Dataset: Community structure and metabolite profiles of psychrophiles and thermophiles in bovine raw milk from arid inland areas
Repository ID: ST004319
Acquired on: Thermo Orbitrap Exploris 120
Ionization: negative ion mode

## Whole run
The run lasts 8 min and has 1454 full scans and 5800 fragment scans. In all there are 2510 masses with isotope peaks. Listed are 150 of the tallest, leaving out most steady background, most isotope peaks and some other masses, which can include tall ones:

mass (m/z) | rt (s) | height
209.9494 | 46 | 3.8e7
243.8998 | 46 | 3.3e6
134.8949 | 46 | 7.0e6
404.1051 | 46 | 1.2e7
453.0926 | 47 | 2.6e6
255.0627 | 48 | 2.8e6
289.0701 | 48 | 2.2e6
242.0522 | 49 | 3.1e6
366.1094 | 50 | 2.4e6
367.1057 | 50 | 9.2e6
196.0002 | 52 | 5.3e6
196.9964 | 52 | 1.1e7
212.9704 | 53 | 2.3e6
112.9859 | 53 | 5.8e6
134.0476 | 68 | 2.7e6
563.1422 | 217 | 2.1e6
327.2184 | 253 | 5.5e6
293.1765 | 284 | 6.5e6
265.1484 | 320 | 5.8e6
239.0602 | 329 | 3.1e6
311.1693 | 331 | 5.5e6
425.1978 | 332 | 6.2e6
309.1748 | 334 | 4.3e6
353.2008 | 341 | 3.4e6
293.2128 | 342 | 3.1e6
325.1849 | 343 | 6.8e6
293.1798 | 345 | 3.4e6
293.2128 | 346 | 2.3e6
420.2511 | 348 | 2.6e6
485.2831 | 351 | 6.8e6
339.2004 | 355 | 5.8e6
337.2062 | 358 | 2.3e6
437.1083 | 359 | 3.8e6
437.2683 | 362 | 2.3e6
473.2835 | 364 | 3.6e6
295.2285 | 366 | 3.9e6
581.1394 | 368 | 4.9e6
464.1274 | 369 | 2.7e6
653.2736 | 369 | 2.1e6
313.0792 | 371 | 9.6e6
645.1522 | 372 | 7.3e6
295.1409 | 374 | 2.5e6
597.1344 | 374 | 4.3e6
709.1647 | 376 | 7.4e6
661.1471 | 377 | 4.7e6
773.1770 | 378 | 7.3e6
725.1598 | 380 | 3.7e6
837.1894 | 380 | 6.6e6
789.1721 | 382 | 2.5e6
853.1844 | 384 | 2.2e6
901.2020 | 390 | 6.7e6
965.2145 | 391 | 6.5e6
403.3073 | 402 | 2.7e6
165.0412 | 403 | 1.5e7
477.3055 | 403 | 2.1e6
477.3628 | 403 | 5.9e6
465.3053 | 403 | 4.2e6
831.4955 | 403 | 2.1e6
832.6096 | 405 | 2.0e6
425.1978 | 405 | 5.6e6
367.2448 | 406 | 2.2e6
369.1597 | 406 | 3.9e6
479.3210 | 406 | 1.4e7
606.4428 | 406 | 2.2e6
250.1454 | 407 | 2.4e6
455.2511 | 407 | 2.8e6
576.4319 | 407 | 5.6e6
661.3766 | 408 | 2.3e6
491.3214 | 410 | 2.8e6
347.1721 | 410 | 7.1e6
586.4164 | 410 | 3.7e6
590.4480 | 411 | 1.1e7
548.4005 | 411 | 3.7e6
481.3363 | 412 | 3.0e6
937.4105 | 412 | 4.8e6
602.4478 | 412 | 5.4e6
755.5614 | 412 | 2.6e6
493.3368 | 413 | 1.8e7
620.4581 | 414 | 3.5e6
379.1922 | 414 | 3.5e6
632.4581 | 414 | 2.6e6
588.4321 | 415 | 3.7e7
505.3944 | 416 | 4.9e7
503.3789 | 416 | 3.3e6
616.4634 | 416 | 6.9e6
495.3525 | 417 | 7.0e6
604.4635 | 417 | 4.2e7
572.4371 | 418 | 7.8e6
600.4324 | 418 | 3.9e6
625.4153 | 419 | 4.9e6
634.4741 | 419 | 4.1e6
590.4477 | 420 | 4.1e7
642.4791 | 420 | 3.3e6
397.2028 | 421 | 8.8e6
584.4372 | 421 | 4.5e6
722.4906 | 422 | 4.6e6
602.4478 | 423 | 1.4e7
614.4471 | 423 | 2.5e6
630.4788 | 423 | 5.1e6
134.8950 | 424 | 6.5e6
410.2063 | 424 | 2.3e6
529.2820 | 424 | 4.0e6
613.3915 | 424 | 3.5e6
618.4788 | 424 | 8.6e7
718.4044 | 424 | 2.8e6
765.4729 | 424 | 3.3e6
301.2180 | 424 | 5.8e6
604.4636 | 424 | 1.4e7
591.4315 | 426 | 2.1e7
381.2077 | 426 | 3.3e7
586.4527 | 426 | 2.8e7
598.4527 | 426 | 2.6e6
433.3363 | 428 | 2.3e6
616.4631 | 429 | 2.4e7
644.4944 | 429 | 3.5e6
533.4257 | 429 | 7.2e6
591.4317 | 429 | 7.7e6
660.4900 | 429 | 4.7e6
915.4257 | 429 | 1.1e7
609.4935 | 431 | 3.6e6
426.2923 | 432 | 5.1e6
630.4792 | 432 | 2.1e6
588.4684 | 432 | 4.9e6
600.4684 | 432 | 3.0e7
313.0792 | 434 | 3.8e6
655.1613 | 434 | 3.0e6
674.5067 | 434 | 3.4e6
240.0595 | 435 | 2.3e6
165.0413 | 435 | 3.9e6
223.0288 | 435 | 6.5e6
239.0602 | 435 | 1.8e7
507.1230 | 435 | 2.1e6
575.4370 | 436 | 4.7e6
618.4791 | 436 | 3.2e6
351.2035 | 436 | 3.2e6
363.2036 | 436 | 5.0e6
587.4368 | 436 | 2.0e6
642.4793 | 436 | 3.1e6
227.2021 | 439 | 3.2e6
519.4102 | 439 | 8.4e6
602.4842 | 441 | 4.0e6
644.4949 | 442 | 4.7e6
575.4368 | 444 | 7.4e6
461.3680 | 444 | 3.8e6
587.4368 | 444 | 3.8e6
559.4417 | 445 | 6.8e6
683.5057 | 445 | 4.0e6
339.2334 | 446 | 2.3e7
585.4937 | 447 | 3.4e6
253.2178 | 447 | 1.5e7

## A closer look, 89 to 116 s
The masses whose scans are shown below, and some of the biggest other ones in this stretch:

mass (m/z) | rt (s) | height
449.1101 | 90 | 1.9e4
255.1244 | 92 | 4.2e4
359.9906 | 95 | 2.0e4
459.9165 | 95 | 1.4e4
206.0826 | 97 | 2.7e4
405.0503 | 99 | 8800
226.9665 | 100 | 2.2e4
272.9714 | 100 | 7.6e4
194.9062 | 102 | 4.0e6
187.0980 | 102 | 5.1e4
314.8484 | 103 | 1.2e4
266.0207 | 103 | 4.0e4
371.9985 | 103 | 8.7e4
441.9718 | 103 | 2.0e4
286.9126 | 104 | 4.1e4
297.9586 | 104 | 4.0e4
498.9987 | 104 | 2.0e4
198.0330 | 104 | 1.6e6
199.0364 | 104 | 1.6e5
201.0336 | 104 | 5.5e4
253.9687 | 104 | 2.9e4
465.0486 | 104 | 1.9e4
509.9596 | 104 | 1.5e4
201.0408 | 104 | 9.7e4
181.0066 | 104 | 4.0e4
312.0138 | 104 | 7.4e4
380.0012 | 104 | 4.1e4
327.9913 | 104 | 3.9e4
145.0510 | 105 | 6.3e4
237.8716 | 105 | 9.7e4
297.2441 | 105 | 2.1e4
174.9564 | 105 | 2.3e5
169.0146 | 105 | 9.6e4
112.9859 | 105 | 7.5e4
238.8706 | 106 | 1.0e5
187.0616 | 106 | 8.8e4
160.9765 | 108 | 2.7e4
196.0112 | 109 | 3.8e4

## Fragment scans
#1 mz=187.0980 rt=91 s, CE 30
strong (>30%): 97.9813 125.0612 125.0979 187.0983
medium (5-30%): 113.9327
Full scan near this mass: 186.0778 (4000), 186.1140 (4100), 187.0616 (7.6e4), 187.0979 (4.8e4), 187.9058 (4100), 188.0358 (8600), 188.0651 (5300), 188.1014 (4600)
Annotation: Likely formula C9H16O4 ([M-H]-, ion C9H15O4-). Estimated probability 0.78. The spectrum may be mixed.

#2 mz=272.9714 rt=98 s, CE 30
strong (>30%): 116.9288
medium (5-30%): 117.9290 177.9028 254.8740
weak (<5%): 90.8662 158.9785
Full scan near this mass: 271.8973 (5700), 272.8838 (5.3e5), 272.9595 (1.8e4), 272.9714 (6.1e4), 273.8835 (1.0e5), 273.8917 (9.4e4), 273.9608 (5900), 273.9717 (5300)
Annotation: Reads as inorganic or metal-containing ion. Estimated probability 0.80. The spectrum may be mixed.

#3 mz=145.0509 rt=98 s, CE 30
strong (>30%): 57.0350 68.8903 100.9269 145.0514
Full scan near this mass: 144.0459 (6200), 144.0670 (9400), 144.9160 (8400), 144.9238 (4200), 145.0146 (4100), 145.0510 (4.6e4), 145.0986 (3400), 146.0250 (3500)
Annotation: The ion is C6H9O4-.

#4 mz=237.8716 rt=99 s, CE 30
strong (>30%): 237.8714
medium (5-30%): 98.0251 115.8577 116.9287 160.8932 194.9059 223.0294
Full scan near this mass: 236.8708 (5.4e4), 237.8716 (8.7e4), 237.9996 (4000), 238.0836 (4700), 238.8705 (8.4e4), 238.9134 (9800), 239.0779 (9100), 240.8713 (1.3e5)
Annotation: Reads as inorganic or metal-containing ion. Estimated probability 0.80.

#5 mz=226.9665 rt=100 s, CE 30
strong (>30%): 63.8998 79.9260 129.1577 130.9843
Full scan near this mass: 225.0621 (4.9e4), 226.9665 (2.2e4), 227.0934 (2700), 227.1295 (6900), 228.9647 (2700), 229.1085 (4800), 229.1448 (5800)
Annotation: Reads as inorganic or metal-containing ion. Estimated probability 0.65.

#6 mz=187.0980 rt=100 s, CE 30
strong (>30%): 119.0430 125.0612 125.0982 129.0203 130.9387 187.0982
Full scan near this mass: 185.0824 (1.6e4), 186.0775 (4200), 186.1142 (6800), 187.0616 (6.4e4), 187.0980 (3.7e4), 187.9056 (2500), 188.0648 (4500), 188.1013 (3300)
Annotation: Likely formula C9H16O4 ([M-H]-, ion C9H15O4-). Estimated probability 0.78. The spectrum may be mixed.
Possible structures for C9H16O4 [M-H]- (probability): 0.36 Azelaic acid, O=C(O)CCCCCCCC(=O)O | 0.64 other

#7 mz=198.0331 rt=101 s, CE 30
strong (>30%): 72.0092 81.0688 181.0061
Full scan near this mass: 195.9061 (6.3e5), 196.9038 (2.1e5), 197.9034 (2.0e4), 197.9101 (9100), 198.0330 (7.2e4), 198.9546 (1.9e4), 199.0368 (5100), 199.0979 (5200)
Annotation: Mass differences fit NH3 to 181.0061. [M-H]- of C9H10ClNO2; a weak lead is Fenclonine, NC(Cc1ccc(Cl)cc1)C(=O)O or something close to it. Estimated probability 0.62.
Possible structures for C9H10ClNO2 [M-H]- (probability): 0.48 Fenclonine, NC(Cc1ccc(Cl)cc1)C(=O)O | 0.19 2-Chloro-phenylalanine, NC(Cc1ccccc1Cl)C(=O)O | 0.15 3-chloro-phenylalanine, NC(Cc1cccc(Cl)c1)C(=O)O | 0.18 other

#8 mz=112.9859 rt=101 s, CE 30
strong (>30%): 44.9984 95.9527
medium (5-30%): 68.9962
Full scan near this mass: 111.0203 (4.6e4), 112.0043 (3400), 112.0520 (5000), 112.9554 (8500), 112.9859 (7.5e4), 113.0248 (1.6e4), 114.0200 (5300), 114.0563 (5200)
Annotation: Mass differences fit CO2 to 68.9962. The ion is C2F3O2-. Some main peaks are unassigned, so the spectrum may be mixed.

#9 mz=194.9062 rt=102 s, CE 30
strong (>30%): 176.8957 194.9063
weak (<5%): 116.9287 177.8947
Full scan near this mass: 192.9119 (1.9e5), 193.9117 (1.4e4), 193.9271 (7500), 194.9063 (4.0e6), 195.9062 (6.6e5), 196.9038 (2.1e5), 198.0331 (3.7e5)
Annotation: Reads as inorganic or metal-containing ion. Estimated probability 0.80.

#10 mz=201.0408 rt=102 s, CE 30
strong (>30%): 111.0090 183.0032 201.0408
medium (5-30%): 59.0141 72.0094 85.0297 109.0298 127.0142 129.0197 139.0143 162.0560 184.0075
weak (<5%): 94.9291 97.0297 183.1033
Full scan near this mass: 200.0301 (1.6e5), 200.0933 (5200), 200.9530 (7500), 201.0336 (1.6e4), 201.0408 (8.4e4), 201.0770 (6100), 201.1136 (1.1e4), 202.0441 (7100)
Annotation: The ion is C8H9O6-. Estimated probability 0.98.

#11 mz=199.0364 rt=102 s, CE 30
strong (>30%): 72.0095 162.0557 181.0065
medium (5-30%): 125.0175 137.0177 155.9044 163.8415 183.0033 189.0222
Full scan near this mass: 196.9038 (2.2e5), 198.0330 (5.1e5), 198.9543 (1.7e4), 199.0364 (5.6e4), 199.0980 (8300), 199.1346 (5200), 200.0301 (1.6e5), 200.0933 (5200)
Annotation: Likely formula C9H10ClNO2 ([M-H]-, ion C9H9ClNO2-). Estimated probability 0.83. Likely class: Carboxylic acids and derivatives. The selected precursor is its M+1 isotope peak.

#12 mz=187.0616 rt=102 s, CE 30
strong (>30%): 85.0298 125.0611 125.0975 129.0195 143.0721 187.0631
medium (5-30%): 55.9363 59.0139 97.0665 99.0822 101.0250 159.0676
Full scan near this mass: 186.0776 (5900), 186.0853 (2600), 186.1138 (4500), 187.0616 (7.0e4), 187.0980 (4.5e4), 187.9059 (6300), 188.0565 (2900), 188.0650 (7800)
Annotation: Mass differences fit CO to 159.0676, CO2 to 143.0721. Fragments: 143.0721 C7H11O3-, 125.0611 C7H9O2-. Likely formula C8H12O5 ([M-H]-, ion C8H11O5-). Estimated probability 0.78.
Possible structures for C8H12O5 [M-H]- (probability): 0.17 5-ethyl-5-hydroxy-2,2-dimethyl-1,3-dioxane-4,6-dione, CCC1(O)C(=O)OC(C)(C)OC1=O | 0.11 3-(2,2-dimethyl-5-oxo-1,3-dioxolan-4-yl)propanoic acid, CC1(C)OC(=O)C(CCC(=O)O)O1 | 0.72 other

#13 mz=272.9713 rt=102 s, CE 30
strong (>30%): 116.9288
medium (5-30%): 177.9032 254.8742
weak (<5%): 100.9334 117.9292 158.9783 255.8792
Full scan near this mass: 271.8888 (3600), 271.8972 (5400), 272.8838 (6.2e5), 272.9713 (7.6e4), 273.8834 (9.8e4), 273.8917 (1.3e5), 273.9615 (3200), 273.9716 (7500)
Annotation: Reads as inorganic or metal-containing ion. Estimated probability 0.80. The spectrum may be mixed.

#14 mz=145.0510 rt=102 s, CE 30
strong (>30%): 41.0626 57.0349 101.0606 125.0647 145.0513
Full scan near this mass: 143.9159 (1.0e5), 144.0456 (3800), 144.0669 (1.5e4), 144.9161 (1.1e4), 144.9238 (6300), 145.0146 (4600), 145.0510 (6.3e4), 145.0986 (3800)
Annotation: Assigned ions: 101.0606 C5H9O2-, 57.0349 C3H5O-. The ion is C6H9O4-. Estimated probability 0.99.

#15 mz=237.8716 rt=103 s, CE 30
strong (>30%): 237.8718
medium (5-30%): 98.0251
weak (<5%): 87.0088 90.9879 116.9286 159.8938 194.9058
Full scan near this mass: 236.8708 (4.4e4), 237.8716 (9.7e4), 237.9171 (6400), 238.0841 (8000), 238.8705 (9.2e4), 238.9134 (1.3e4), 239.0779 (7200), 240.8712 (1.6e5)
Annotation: Reads as inorganic or metal-containing ion. Estimated probability 0.80.

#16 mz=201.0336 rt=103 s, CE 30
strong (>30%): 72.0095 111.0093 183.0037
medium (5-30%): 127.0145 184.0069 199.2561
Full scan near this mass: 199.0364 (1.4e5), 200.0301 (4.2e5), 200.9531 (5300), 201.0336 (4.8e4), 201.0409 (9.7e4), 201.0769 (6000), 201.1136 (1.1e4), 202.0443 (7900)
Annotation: Not annotated. The spectrum may be mixed.

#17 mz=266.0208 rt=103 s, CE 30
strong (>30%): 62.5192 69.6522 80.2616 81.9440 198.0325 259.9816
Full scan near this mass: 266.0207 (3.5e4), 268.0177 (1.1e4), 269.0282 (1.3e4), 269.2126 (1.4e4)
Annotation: Elutes with scan 7, and together they fit one molecule, C9H10ClNO2, as [M-H]- there and [M-H+HCOONa]- here. The ion is then C10H10ClNNaO4-.

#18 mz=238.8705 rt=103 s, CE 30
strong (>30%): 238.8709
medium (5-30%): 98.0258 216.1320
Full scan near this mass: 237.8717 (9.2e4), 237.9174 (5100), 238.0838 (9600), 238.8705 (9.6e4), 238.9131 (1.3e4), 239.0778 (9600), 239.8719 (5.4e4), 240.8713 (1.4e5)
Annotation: Reads as inorganic or metal-containing ion. A better scan would help confirm this. Estimated probability 0.78.

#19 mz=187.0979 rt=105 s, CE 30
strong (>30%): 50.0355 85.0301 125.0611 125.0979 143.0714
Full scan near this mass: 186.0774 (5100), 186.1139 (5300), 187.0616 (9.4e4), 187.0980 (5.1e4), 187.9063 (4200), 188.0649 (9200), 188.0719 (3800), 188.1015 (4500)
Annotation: Assigned product ions: 143.0714 C7H11O3-, 125.0979 C8H13O-, 85.0301 C4H5O2-. The ion is C9H15O4-. Estimated probability 1.00.

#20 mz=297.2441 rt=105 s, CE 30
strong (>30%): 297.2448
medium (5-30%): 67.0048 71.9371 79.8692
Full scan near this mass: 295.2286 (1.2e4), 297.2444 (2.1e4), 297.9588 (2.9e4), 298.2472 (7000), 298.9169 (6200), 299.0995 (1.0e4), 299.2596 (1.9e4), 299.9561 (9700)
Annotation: Ion formula probably C18H33O3-. The spectrum may be mixed.

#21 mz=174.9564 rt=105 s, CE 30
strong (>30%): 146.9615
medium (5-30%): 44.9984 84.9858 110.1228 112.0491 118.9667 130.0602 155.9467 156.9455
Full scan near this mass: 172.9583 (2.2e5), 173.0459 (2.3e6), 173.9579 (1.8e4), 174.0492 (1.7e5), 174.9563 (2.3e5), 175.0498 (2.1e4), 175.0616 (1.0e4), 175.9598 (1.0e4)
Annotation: Reads as inorganic or metal-containing ion. A better scan would help confirm this. Estimated probability 0.78.

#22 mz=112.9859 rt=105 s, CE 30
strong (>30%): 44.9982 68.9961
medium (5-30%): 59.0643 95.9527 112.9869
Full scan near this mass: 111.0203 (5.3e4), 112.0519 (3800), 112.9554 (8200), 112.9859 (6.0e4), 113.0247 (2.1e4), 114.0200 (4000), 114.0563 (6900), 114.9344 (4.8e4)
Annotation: Mass differences fit CO2 to 68.9961. The ion is C2F3O2-. Some main peaks are unassigned, so the spectrum may be mixed.

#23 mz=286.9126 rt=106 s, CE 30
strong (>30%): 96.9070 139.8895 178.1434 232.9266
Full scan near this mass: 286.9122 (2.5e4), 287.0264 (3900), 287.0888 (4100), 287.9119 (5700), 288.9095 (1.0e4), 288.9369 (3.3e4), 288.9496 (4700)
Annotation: Reads as inorganic or metal-containing ion. Estimated probability 0.65.

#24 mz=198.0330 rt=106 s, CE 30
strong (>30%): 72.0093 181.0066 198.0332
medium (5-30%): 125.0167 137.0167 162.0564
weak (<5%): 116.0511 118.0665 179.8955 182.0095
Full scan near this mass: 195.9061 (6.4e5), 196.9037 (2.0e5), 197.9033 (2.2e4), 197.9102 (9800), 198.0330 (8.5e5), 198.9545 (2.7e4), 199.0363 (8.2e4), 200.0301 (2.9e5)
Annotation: The ion is C9H9ClNO2-. Estimated probability 1.00. Likely class: Carboxylic acids and derivatives.

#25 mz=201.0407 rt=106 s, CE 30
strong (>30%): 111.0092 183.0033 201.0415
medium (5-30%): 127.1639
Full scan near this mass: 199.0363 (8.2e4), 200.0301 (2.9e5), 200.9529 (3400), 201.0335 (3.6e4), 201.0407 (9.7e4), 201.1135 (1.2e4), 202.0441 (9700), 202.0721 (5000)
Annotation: Ion formula probably C8H9O6-. Estimated probability 0.87.

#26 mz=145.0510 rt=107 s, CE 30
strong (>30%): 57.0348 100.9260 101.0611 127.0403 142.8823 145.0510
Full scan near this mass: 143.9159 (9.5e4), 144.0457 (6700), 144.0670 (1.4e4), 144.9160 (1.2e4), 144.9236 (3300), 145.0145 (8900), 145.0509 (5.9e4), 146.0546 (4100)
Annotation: The ion is C6H9O4-. Estimated probability 1.00.

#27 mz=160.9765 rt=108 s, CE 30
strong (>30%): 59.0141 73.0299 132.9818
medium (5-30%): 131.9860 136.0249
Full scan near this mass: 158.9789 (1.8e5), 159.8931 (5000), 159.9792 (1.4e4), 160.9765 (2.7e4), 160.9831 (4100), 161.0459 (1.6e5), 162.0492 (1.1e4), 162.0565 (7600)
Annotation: Mass differences fit CO to 132.9818. The spectrum may be mixed.

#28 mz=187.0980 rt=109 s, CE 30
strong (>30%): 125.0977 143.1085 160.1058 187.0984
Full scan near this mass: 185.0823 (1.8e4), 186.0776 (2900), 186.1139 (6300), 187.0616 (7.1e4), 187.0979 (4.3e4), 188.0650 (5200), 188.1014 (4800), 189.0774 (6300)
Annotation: Likely formula C9H16O4 ([M-H]-, ion C9H15O4-). Estimated probability 0.97.

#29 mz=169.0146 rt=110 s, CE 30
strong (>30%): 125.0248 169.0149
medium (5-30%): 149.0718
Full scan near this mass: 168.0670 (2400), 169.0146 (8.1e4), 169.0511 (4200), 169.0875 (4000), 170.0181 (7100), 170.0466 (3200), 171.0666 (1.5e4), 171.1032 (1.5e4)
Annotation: The ion is C7H5O5-. Estimated probability 1.00.

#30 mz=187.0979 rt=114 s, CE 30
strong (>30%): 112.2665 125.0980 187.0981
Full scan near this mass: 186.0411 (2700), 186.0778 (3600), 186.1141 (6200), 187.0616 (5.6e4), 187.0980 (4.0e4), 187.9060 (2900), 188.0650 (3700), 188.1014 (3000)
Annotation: Likely formula C9H16O4 ([M-H]-, ion C9H15O4-). A better scan would help confirm this. Estimated probability 0.86. The spectrum may be mixed.
Possible structures for C9H16O4 [M-H]- (probability): 0.37 Azelaic acid, O=C(O)CCCCCCCC(=O)O | 0.63 other

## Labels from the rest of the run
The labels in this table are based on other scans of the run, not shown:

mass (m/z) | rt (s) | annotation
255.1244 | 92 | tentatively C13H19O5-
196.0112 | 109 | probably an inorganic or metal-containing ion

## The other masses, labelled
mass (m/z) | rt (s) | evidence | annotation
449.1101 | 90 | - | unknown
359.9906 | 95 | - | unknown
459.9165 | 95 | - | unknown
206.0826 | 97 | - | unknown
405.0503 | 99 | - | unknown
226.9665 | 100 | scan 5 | probably an inorganic or metal-containing ion
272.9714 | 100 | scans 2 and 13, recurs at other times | probably an inorganic or metal-containing ion (perhaps background, or a peak's tail)
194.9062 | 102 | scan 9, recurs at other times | probably an inorganic or metal-containing ion (perhaps background, or a peak's tail)
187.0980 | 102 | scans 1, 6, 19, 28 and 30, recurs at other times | probably C9H16O4 [M-H]- (the spectrum may be mixed) (perhaps background, or a peak's tail)
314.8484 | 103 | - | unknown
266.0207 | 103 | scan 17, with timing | probably [M-H+HCOONa]- of the molecule that gives 198.0330 (tentatively Fenclonine or an isomer), often an added standard
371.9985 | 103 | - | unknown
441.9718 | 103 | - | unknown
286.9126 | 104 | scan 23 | probably an inorganic or metal-containing ion
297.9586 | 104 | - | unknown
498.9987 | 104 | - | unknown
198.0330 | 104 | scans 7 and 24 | tentatively Fenclonine or an isomer, C9H10ClNO2 [M-H]-, often an added standard
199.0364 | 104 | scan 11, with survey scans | probably an isotope peak of 198.0330
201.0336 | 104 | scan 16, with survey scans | probably an isotope peak of 198.0330
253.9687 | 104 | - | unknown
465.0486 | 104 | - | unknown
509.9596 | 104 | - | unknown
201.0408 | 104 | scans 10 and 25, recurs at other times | C8H9O6- (perhaps background, or a peak's tail)
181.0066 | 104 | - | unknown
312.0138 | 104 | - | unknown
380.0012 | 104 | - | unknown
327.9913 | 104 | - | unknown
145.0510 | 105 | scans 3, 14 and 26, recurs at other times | probably C6H9O4- (perhaps background, or a peak's tail)
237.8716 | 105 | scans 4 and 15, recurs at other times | probably an inorganic or metal-containing ion (perhaps background, or a peak's tail)
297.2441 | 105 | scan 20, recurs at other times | tentatively C18H33O3- (the spectrum may be mixed) (perhaps background, or a peak's tail)
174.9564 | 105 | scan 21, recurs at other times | probably an inorganic or metal-containing ion (perhaps background, or a peak's tail)
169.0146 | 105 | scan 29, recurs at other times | C7H5O5- (perhaps background, or a peak's tail)
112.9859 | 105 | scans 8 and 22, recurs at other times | probably C2F3O2- (the spectrum may be mixed) (perhaps background, or a peak's tail)
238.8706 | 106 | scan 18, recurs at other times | probably an inorganic or metal-containing ion (perhaps background, or a peak's tail)
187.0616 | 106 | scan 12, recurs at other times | probably C8H12O5 [M-H]- (perhaps background, or a peak's tail)
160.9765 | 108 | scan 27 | unknown

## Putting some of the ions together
- At 104 s, 2 masses probably come from one molecule, tentatively Fenclonine or an isomer (C9H10ClNO2), often an added standard: 198.0330 [M-H]- and 266.0207 [M-H+HCOONa]-.